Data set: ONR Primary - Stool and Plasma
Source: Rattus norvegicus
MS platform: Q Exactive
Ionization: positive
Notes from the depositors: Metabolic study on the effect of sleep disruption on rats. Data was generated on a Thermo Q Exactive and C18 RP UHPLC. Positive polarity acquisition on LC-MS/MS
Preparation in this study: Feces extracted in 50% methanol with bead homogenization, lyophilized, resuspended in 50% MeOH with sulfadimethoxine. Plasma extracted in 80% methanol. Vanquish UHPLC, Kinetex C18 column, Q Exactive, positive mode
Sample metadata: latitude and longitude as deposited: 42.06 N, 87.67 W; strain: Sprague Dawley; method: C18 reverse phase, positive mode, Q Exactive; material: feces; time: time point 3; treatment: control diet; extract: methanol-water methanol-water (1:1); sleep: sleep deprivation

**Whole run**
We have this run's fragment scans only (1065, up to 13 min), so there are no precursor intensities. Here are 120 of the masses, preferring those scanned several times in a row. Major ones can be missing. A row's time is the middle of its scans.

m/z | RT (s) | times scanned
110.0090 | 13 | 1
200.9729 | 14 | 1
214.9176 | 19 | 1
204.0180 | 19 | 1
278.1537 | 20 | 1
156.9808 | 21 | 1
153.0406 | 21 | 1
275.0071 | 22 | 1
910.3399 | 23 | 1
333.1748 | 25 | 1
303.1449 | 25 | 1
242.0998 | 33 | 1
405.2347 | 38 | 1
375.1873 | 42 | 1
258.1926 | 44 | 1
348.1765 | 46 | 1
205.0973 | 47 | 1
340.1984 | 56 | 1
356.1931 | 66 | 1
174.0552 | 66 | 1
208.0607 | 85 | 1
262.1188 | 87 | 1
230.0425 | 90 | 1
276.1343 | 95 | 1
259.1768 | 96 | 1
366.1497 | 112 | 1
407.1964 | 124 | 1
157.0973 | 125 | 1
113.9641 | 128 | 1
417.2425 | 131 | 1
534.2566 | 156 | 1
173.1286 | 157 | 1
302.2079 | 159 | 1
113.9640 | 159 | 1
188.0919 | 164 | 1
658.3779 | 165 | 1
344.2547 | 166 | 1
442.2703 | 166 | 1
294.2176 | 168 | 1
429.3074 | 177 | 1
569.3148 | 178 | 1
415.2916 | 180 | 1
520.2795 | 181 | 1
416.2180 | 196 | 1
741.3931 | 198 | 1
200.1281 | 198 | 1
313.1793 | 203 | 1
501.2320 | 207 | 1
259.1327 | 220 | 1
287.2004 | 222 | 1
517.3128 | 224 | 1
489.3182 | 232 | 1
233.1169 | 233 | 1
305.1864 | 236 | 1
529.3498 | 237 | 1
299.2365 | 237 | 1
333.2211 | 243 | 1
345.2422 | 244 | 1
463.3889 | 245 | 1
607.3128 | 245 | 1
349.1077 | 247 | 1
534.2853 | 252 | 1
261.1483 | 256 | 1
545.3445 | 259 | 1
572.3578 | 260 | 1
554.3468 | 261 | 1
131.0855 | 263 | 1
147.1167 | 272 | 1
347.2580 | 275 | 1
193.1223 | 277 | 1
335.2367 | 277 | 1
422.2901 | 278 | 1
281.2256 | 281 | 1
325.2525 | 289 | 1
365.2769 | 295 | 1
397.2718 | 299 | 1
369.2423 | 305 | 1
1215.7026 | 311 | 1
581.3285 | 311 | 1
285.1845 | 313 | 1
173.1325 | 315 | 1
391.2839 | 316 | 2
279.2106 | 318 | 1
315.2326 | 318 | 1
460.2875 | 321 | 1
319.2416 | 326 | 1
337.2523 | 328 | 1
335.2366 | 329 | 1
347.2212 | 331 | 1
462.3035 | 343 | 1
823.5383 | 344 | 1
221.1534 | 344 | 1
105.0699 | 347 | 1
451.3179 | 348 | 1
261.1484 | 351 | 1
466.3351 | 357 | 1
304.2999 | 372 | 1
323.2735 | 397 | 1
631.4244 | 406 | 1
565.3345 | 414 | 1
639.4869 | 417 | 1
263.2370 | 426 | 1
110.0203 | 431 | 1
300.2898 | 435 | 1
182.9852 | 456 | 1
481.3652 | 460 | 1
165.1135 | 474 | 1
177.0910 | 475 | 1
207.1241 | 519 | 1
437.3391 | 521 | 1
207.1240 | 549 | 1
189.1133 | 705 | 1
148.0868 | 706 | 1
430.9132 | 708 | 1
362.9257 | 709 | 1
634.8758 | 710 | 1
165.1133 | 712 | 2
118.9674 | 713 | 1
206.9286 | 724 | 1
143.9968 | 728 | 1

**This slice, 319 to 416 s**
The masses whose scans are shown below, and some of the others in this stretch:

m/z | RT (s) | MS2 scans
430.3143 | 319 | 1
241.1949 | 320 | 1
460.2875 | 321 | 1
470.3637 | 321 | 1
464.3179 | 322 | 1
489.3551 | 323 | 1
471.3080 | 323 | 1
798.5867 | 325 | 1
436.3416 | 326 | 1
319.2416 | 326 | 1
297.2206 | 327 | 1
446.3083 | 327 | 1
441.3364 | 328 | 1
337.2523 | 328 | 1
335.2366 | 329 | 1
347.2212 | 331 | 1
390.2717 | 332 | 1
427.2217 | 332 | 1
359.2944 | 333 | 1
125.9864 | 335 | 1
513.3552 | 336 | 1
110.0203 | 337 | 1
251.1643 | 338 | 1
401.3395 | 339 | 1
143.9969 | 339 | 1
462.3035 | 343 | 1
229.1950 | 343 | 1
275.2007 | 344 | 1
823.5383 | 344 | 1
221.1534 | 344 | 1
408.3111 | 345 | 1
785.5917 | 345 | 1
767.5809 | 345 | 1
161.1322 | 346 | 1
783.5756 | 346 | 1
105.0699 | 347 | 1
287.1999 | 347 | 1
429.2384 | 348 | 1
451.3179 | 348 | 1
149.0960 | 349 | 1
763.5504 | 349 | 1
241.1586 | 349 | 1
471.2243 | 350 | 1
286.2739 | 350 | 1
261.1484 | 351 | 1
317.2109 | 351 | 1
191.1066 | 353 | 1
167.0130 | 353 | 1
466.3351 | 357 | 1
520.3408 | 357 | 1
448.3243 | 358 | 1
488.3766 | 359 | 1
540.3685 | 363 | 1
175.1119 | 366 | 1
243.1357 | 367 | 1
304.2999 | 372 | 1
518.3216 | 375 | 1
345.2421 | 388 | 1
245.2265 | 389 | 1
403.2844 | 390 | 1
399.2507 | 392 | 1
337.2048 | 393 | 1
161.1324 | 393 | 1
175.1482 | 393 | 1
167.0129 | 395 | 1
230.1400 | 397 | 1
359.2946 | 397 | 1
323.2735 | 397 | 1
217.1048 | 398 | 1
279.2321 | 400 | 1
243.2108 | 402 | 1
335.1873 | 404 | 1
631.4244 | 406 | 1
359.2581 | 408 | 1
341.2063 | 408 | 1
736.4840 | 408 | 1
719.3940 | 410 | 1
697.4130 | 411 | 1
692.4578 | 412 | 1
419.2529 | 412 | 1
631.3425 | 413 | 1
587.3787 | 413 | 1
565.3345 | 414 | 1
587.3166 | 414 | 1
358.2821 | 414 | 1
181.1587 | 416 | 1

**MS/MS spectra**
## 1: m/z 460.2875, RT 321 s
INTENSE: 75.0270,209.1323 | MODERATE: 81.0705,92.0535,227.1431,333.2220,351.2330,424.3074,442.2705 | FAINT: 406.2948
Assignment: Ranked ion formulas (unconfirmed): C27H42NO3S+, score 0.52. The first would be C27H41NO3S as [M+H]+. Under C27H42NO3S+: peaks explained: 351.2330 C24H31O2+, 333.2220 C24H29O+, 227.1431 C16H19O+, 209.1323 C16H17+, 92.0535 C3H10NS+, 81.0705 C6H9+, 75.0270 C3H7S+.

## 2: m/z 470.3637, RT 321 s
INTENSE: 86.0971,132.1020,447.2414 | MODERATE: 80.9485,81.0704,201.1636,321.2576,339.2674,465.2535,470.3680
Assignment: Ion C30H48NO3+, likely [M+H-2H2O]+ of C30H51NO5; structure open.
Chance of each structure for C30H51NO5 [M+H-2H2O]+:
13% CC(C)CC(NC(=O)CCC(C)C1CCC2C3CC(O)C4CC(O)CCC4(C)C3CCC12C)C(=O)O (in silico)
87% none of these
Peak assignments:
470.3680 = C30H48NO3+ precursor
339.2674 = C24H35O+ (C6H13NO2 lost)
321.2576 = C24H33+ (C6H15NO3 lost)
201.1636 = C15H21+
132.1020 = C6H14NO2+
86.0971 = C5H12N+
81.0704 = C6H9+

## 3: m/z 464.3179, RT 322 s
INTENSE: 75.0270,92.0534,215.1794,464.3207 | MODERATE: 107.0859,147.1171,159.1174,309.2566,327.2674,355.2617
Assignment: Ion C27H46NO3S+, likely [M+H]+ of C27H45NO3S; structure open.
Chance of each structure for C27H45NO3S [M+H]+:
12% CSCCNC(=O)CCC(C)C1CCC2C3CCC4CC(O)CCC4(C)C3CC(=O)C12C (in silico)
88% none of these
Peak assignments:
464.3207 = C27H46NO3S+ precursor
327.2674 = C23H35O+ (C4H11NO2S lost)
215.1794 = C16H23+
159.1174 = C12H15+
147.1171 = C11H15+
107.0859 = C8H11+
92.0534 = C3H10NS+
75.0270 = C3H7S+

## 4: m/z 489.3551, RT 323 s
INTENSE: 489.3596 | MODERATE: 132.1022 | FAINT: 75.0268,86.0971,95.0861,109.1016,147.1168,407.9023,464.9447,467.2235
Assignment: Small ions: 147.1168 C11H15+, 132.1022 C6H14NO2+, 109.1016 C8H13+, 95.0861 C7H11+, 86.0971 C5H12N+. Possible markers: 86.0971 (leucine or isoleucine immonium).

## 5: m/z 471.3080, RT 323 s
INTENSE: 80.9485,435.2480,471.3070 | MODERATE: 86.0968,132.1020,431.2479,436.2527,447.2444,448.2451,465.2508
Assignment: Small ions: 132.1020 C6H14NO2+, 86.0968 C5H12N+. Possible markers: 86.0968 (leucine or isoleucine immonium).

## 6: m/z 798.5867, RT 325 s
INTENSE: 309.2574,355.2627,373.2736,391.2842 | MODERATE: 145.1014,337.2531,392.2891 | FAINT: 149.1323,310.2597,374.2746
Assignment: Likely 12-Ketolithocholic acid, CC(CCC(=O)O)C1CCC2C3CCC4CC(O)CCC4(C)C3CC(=O)C12C or a close isomer (C24H38O4, [2M+NH4]+). Class: Steroids and steroid derivatives. Another ion of the same compound would help confirm this.
Peak assignments:
391.2842 = C24H39O4+
373.2736 = C24H37O3+
355.2627 = C24H35O2+
337.2531 = C24H33O+
309.2574 = C23H33+
149.1323 = C11H17+
145.1014 = C11H13+

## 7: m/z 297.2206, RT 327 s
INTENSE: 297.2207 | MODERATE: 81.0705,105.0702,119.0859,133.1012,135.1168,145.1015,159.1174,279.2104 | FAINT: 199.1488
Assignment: Tentative composition C21H29O+.
Peak assignments:
297.2207 = C21H29O+ precursor
279.2104 = C21H27+ (H2O lost)
199.1488 = C15H19+ (C6H10O lost)
159.1174 = C12H15+ (C9H14O lost)
145.1015 = C11H13+ (C10H16O lost)
135.1168 = C10H15+ (C11H14O lost)
133.1012 = C10H13+ (C11H16O lost)
119.0859 = C9H11+ (C12H18O lost)
105.0702 = C8H9+ (C13H20O lost)
81.0705 = C6H9+

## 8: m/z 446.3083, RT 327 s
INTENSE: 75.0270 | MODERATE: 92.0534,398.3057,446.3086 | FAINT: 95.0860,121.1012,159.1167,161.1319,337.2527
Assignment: Tentative composition C27H44NO2S+.
Chance of each structure for C27H45NO3S [M+H-H2O]+:
14% CSCCNC(=O)CCC(C)C1CCC2C3C(=O)CC4CC(O)CCC4(C)C3CCC12C (in silico)
86% none of these
Peak assignments:
446.3086 = C27H44NO2S+ precursor
398.3057 = C26H40NO2+ (CH4S lost)
337.2527 = C24H33O+
159.1167 = C12H15+
95.0860 = C7H11+
92.0534 = C3H10NS+
75.0270 = C3H7S+

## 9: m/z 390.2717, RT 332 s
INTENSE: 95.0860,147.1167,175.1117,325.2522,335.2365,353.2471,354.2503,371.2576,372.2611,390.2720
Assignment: Tentatively 3,12-Diketocholanic acid, CC(CCC(=O)O)C1CCC2C3CCC4CC(=O)CCC4(C)C3CC(=O)C12C (C24H36O4, [M+H]+). What was isolated is the M+1 isotope of that ion.

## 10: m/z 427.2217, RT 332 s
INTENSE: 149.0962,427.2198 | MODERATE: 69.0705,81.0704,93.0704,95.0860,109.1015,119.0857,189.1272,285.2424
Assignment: Small ions: 149.0962 C10H13O+, 119.0857 C9H11+, 109.1015 C8H13+, 95.0860 C7H11+, 93.0704 C7H9+, 81.0704 C6H9+, 69.0705 C5H9+.

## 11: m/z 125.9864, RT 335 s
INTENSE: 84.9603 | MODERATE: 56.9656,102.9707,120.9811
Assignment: Likely calcium adduct ion: CaC3H4NO2+.

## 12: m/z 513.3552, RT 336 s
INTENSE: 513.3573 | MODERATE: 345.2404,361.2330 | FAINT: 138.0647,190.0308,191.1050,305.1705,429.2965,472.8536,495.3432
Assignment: Ion C30H50NaO5+, likely [M+Na]+ of C30H50O5; structure open.

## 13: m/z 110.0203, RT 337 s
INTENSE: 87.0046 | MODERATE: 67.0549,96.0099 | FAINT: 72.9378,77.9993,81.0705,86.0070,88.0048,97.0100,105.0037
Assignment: Reads as inorganic or metal-containing ion. This scan alone may not settle the call.

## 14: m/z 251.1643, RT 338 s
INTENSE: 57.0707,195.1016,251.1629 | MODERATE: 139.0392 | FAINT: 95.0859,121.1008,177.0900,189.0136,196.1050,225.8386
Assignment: Likely 3,5-Di-Tert-Butyl-4-Hydroxybenzoic Acid, CC(C)(C)c1cc(C(=O)O)cc(C(C)(C)C)c1O (C15H22O3, [M+H]+).
Chance of each structure for C15H22O3 [M+H]+:
70% 3,5-Di-Tert-Butyl-4-Hydroxybenzoic Acid, CC(C)(C)c1cc(C(=O)O)cc(C(C)(C)C)c1O
30% none of these
Peak assignments:
251.1629 = C15H23O3+ precursor
195.1016 = C11H15O3+ from *c1cc(C(=O)O)cc(C(C)(C)C)c1O
139.0392 = C7H7O3+ (C8H16 lost)
95.0859 = C7H11+ (C8H12O3 lost)
57.0707 = C4H9+ from *C(C)(C)C

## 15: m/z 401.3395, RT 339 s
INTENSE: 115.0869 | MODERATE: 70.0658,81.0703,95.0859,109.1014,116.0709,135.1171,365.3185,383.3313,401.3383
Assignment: Tentative composition C22H45N2O4+.
Chance of each structure for C22H44N2O4 [M+H]+:
48% CCCCCCCCCCCCCCC(O)CC(=O)NC(CCCN)C(=O)O
52% none of these
Peak assignments:
401.3383 = C22H45N2O4+ precursor
135.1171 = C10H15+
116.0709 = C5H10NO2+
115.0869 = C5H11N2O+
109.1014 = C8H13+
95.0859 = C7H11+
81.0703 = C6H9+
70.0658 = C4H8N+

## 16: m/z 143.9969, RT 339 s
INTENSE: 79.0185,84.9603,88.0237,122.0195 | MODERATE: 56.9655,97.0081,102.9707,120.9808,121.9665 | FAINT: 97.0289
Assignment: Small ions: 97.0289 C5H5O2+, 79.0185 C5H3O+.

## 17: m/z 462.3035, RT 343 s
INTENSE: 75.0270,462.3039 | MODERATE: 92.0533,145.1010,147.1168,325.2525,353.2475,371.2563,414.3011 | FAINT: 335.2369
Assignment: Ion C27H44NO3S+, likely [M+H]+ of C27H43NO3S; structure open. Class: Steroids and steroid derivatives.
Peak assignments:
462.3039 = C27H44NO3S+ precursor
414.3011 = C26H40NO3+ (CH4S lost)
353.2475 = C24H33O2+
335.2369 = C24H31O+
325.2525 = C23H33O+ (C4H11NO2S lost)
147.1168 = C11H15+
145.1010 = C11H13+
92.0533 = C3H10NS+
75.0270 = C3H7S+

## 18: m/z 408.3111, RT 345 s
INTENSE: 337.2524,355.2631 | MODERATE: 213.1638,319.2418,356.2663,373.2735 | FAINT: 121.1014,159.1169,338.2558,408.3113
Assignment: [M+NH4]+ of C24H38O4; a weak lead is 7alpha-hydroxy-3-oxo-5beta-cholan-24-oate, CC(CCC(=O)O)C1CCC2C3C(O)CC4CC(=O)CCC4(C)C3CCC12C or something close to it.
Peak assignments:
408.3113 = C24H42NO4+ precursor
373.2735 = C24H37O3+ (H2O + NH3 lost)
355.2631 = C24H35O2+ (2 H2O + NH3 lost)
337.2524 = C24H33O+
319.2418 = C24H31+
213.1638 = C16H21+
159.1169 = C12H15+
121.1014 = C9H13+

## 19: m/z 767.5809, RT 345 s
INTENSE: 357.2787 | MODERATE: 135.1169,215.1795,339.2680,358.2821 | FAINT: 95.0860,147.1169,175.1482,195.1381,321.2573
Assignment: [M+H]+ of C48H78O7; a weak lead is CC(CCC(=O)OC1CCC2(C)C(CCC3C2CC(O)C2(C)C(C(C)CCC(=O)O)CCC32)C1)C1CCC2C3CCC4CC(O)CCC4(C)C3CC(O)C12C or something close to it.
Peak assignments:
357.2787 = C24H37O2+
339.2680 = C24H35O+
321.2573 = C24H33+
215.1795 = C16H23+
195.1381 = C12H19O2+
175.1482 = C13H19+
147.1169 = C11H15+
135.1169 = C10H15+
95.0860 = C7H11+

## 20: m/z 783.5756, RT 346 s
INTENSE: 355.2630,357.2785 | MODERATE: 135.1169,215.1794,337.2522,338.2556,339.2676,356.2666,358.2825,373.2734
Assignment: Tentative composition C48H79O8+.
Chance of each structure for C48H78O8 [M+H]+:
8% CC(CCC(=O)O)C1CCC2C3C(O)CC4CC(OC(=O)CCC(C)C5CCC6C7C(O)CC8CC(O)CCC8(C)C7CC(O)C56C)CCC4(C)C3CCC12C
3% CC(CCC(=O)OC1CCC2(C)C(C1)CC(O)C1C2CC(O)C2(C)C(C(C)CCC(=O)O)CCC12)C1CCC2C3CCC4CC(O)CCC4(C)C3CC(O)C12C
89% none of these
Peak assignments:
373.2734 = C24H37O3+
357.2785 = C24H37O2+
355.2630 = C24H35O2+
339.2676 = C24H35O+
337.2522 = C24H33O+
215.1794 = C16H23+
135.1169 = C10H15+

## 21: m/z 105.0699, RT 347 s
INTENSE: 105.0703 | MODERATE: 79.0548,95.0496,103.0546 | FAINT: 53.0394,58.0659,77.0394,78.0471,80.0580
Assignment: The ion is C8H9+.

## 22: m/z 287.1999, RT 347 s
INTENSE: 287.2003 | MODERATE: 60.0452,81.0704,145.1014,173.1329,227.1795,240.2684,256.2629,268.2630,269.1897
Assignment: Tentative composition C19H27O2+.
Peak assignments:
287.2003 = C19H27O2+ precursor
269.1897 = C19H25O+ (H2O lost)
227.1795 = C17H23+ (C2H4O2 lost)
173.1329 = C13H17+ (C6H10O2 lost)
145.1014 = C11H13+ (C8H14O2 lost)
81.0704 = C6H9+

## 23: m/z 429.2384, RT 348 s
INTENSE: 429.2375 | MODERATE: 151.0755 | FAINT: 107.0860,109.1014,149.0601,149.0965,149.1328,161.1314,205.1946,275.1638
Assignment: Tentative composition C24H33N2O5+.
Peak assignments:
429.2375 = C24H33N2O5+ precursor
275.1638 = C17H23O3+ (C7H10N2O2 lost)
205.1946 = C15H25+
151.0755 = C9H11O2+
149.1328 = C11H17+
149.0965 = C10H13O+
149.0601 = C9H9O2+
109.1014 = C8H13+
107.0860 = C8H11+

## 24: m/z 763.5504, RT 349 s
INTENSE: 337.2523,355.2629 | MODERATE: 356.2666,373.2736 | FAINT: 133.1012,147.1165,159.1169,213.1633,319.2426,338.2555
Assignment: Tentative composition C48H75O7+. Another ion of the same compound would help confirm this.
Peak assignments:
373.2736 = C24H37O3+
355.2629 = C24H35O2+
337.2523 = C24H33O+
319.2426 = C24H31+
213.1633 = C16H21+
159.1169 = C12H15+
147.1165 = C11H15+
133.1012 = C10H13+

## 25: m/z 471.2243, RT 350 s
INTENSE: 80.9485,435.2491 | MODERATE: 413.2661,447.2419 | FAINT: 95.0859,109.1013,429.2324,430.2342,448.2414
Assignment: Mass differences fit HCl to 435.2491. Small ions: 95.0859 C7H11+.

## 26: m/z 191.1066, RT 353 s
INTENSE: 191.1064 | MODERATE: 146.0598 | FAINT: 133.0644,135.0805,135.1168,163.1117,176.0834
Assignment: The ion is C12H15O2+.
Peak assignments:
191.1064 = C12H15O2+ precursor
176.0834 = C11H12O2+•
163.1117 = C11H15O+ (CO lost)
135.1168 = C10H15+ (C2O2 lost)
135.0805 = C9H11O+ (C3H4O lost)
133.0644 = C9H9O+ (C3H6O lost)

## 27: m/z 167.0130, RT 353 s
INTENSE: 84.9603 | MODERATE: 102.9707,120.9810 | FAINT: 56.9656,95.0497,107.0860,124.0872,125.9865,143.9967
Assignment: Reads as inorganic or metal-containing ion.

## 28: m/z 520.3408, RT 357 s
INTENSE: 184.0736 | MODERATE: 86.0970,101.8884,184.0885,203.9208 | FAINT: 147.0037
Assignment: Likely the lipid LPC 18:2 (C26H50NO7P, [M+H]+).
Peak assignments:
184.0736 = C5H15NO4P+
86.0970 = C5H12N+

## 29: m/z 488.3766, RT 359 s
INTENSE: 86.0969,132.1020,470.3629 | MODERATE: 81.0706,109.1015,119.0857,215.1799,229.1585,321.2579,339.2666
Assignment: Small ions: 132.1020 C6H14NO2+, 119.0857 C9H11+, 109.1015 C8H13+, 86.0969 C5H12N+. Possible markers: 86.0969 (leucine or isoleucine immonium).

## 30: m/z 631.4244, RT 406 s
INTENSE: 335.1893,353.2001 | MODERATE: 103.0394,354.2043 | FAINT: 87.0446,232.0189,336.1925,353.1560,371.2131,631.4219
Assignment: Small ions: 103.0394 C4H7O3+, 87.0446 C4H7O2+.

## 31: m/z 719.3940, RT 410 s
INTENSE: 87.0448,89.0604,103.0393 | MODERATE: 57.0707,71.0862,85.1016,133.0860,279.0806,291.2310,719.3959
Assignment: Small ions: 133.0860 C6H13O3+, 103.0393 C4H7O3+, 87.0448 C4H7O2+, 85.1016 C6H13+. Possible markers: 133.0860 (polyethylene glycol unit).

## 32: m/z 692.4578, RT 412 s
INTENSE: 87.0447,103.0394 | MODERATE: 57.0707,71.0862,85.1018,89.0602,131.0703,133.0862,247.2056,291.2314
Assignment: [M+NH4]+ of C35H62O12; a weak lead is CCCCCCCCCc1ccc(OCCOCCOCCOCCOCCOCCOCCOCCOCCOCC(=O)O)cc1 or something close to it.
Chance of each structure for C35H62O12 [M+NH4]+:
42% CCCCCCCCCc1ccc(OCCOCCOCCOCCOCCOCCOCCOCCOCCOCC(=O)O)cc1
6% CCC(C)CCC(CC)c1ccc(OCCOCCOCCOCCOCCOCCOCCOCCOCCOCC(=O)O)cc1
52% none of these
Peak assignments:
291.2314 = C19H31O2+
247.2056 = C17H27O+
133.0862 = C6H13O3+
131.0703 = C6H11O3+
103.0394 = C4H7O3+
89.0602 = C4H9O2+
87.0447 = C4H7O2+
85.1018 = C6H13+
71.0862 = C5H11+
57.0707 = C4H9+

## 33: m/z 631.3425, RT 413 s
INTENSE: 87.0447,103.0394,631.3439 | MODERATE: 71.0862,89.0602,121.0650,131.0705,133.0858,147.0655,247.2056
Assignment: Small ions: 147.0655 C6H11O4+, 133.0858 C6H13O3+, 131.0705 C6H11O3+, 121.0650 C8H9O+, 103.0394 C4H7O3+, 89.0602 C4H9O2+, 87.0447 C4H7O2+, 71.0862 C5H11+. Possible markers: 89.0602 (polyethylene glycol unit).

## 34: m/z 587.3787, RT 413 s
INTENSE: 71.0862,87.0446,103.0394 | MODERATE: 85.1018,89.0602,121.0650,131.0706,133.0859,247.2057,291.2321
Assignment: Likely CCCCCCCCCc1ccc(OCCOCCOCCOCCOCCOCCOCCOCC(=O)O)cc1 (C31H54O10, [M+H]+).
Chance of each structure for C31H54O10 [M+H]+:
74% CCCCCCCCCc1ccc(OCCOCCOCCOCCOCCOCCOCCOCC(=O)O)cc1
26% none of these
Peak assignments:
291.2321 = C19H31O2+ from *CCOCCOc1ccc(CCCCCCCCC)cc1
247.2057 = C17H27O+ from *CCOc1ccc(CCCCCCCCC)cc1
133.0859 = C6H13O3+
131.0706 = C6H11O3+
121.0650 = C8H9O+
103.0394 = C4H7O3+ from *CCOCC(=O)O
89.0602 = C4H9O2+
87.0446 = C4H7O2+
85.1018 = C6H13+ from *CCCCCC
71.0862 = C5H11+ from *CCCCC

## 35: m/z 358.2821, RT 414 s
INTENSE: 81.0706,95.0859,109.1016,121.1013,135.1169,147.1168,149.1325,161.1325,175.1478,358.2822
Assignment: Small ions: 161.1325 C12H17+, 149.1325 C11H17+, 147.1168 C11H15+, 135.1169 C10H15+, 121.1013 C9H13+, 109.1016 C8H13+, 95.0859 C7H11+.

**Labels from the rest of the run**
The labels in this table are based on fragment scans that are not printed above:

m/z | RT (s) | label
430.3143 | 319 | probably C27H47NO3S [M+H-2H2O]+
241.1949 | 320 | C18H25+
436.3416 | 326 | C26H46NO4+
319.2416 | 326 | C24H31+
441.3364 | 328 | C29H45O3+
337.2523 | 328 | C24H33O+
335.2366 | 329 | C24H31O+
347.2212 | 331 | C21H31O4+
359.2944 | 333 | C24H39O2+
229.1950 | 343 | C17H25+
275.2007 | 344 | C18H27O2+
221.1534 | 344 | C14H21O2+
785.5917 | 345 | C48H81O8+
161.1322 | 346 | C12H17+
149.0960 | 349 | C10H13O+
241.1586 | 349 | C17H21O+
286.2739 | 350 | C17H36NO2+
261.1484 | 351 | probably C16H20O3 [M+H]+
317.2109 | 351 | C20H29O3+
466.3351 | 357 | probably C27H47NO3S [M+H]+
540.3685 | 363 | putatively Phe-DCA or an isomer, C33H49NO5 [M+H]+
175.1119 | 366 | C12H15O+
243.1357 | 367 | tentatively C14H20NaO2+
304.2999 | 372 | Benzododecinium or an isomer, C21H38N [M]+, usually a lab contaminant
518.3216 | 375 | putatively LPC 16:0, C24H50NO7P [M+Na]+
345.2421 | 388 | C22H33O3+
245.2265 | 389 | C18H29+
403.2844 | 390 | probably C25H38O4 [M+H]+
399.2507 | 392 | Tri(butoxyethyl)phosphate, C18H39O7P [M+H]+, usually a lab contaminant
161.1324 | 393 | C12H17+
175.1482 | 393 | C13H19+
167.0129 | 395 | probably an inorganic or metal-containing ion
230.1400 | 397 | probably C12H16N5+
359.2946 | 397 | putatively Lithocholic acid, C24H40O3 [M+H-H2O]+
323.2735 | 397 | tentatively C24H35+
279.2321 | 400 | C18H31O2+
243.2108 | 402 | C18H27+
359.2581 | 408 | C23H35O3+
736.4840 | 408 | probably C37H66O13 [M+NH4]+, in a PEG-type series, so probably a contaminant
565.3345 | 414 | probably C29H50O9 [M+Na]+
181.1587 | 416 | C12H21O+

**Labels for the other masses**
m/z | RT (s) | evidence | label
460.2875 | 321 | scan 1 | unassigned
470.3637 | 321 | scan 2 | probably C30H51NO5 [M+H-2H2O]+
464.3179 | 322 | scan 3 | probably C27H45NO3S [M+H]+
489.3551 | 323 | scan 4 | unassigned
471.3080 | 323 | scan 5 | unassigned
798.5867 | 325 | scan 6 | likely 12-Ketolithocholic acid or an isomer, C24H38O4 [2M+NH4]+
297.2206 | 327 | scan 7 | tentatively C21H29O+
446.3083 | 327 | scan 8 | tentatively C27H44NO2S+
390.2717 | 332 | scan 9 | perhaps an isotope peak of C24H37O4+
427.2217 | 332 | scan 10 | unassigned
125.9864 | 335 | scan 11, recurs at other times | probably a calcium adduct ion (perhaps background, or a peak's tail)
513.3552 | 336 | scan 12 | probably C30H50O5 [M+Na]+
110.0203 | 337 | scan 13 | probably an inorganic or metal-containing ion
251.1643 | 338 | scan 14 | likely 3,5-Di-Tert-Butyl-4-Hydroxybenzoic Acid, C15H22O3 [M+H]+, usually a lab contaminant
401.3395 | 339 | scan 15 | tentatively C22H45N2O4+
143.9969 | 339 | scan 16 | unassigned
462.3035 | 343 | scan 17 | probably C27H43NO3S [M+H]+
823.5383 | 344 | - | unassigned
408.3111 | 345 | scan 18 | tentatively 7alpha-hydroxy-3-oxo-5beta-cholan-24-oate or an isomer, C24H38O4 [M+NH4]+
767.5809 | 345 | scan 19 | tentatively CC(CCC(=O)OC1CCC2(C)C(CCC3C2CC(O)C2(C)C(C(C)CCC(=O)O)CCC32)C1)C1CCC2C3CCC4CC(O)CCC4(C)C3CC(O)C12C or an isomer, C48H78O7 [M+H]+
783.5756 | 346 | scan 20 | tentatively C48H79O8+
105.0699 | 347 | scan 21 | probably C8H9+
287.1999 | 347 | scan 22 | tentatively C19H27O2+
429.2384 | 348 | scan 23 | tentatively C24H33N2O5+
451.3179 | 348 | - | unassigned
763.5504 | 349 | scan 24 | tentatively C48H75O7+
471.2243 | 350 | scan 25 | unassigned
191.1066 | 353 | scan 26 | C12H15O2+
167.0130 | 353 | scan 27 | probably an inorganic or metal-containing ion
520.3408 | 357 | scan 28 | likely LPC 18:2, C26H50NO7P [M+H]+
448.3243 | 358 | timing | probably [M+H-H2O]+ of the molecule that gives 466.3351 (C27H47NO3S)
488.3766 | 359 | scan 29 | unassigned
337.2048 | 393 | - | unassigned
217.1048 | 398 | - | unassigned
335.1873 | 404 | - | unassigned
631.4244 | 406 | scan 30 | unassigned
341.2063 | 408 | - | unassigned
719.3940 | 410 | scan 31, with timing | probably [M+2Na-H]+ of the molecule that gives 692.4578 (C35H62O12), usually a lab contaminant
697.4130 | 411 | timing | probably [M+Na]+ of the molecule that gives 692.4578 (C35H62O12), usually a lab contaminant
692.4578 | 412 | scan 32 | tentatively CCCCCCCCCc1ccc(OCCOCCOCCOCCOCCOCCOCCOCCOCCOCC(=O)O)cc1 or an isomer, C35H62O12 [M+NH4]+, usually a lab contaminant
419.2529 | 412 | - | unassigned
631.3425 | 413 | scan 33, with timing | probably [M+2Na-H]+ of the molecule that gives 587.3787 (C31H54O10), usually a lab contaminant
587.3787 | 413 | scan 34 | likely CCCCCCCCCc1ccc(OCCOCCOCCOCCOCCOCCOCCOCC(=O)O)cc1, C31H54O10 [M+H]+, usually a lab contaminant
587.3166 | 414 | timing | probably [M+2Na-H]+ of the molecule that gives 565.3345 (C29H50O9)
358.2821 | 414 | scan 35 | unassigned

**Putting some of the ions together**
- At 357 s, 2 masses probably come from one molecule, C27H47NO3S: 466.3351 [M+H]+ and 448.3243 [M+H-H2O]+.
- At 412 s, 3 masses probably come from one molecule, tentatively CCCCCCCCCc1ccc(OCCOCCOCCOCCOCCOCCOCCOCCOCCOCC(=O)O)cc1 or an isomer (C35H62O12), usually a lab contaminant: 692.4578 [M+NH4]+, 697.4130 [M+Na]+ and 719.3940 [M+2Na-H]+.
- At 413 s, 2 masses probably come from one molecule, likely CCCCCCCCCc1ccc(OCCOCCOCCOCCOCCOCCOCCOCC(=O)O)cc1 (C31H54O10), usually a lab contaminant: 587.3787 [M+H]+ and 631.3425 [M+2Na-H]+.
- At 414 s, 2 masses probably come from one molecule, C29H50O9: 565.3345 [M+Na]+ and 587.3166 [M+2Na-H]+.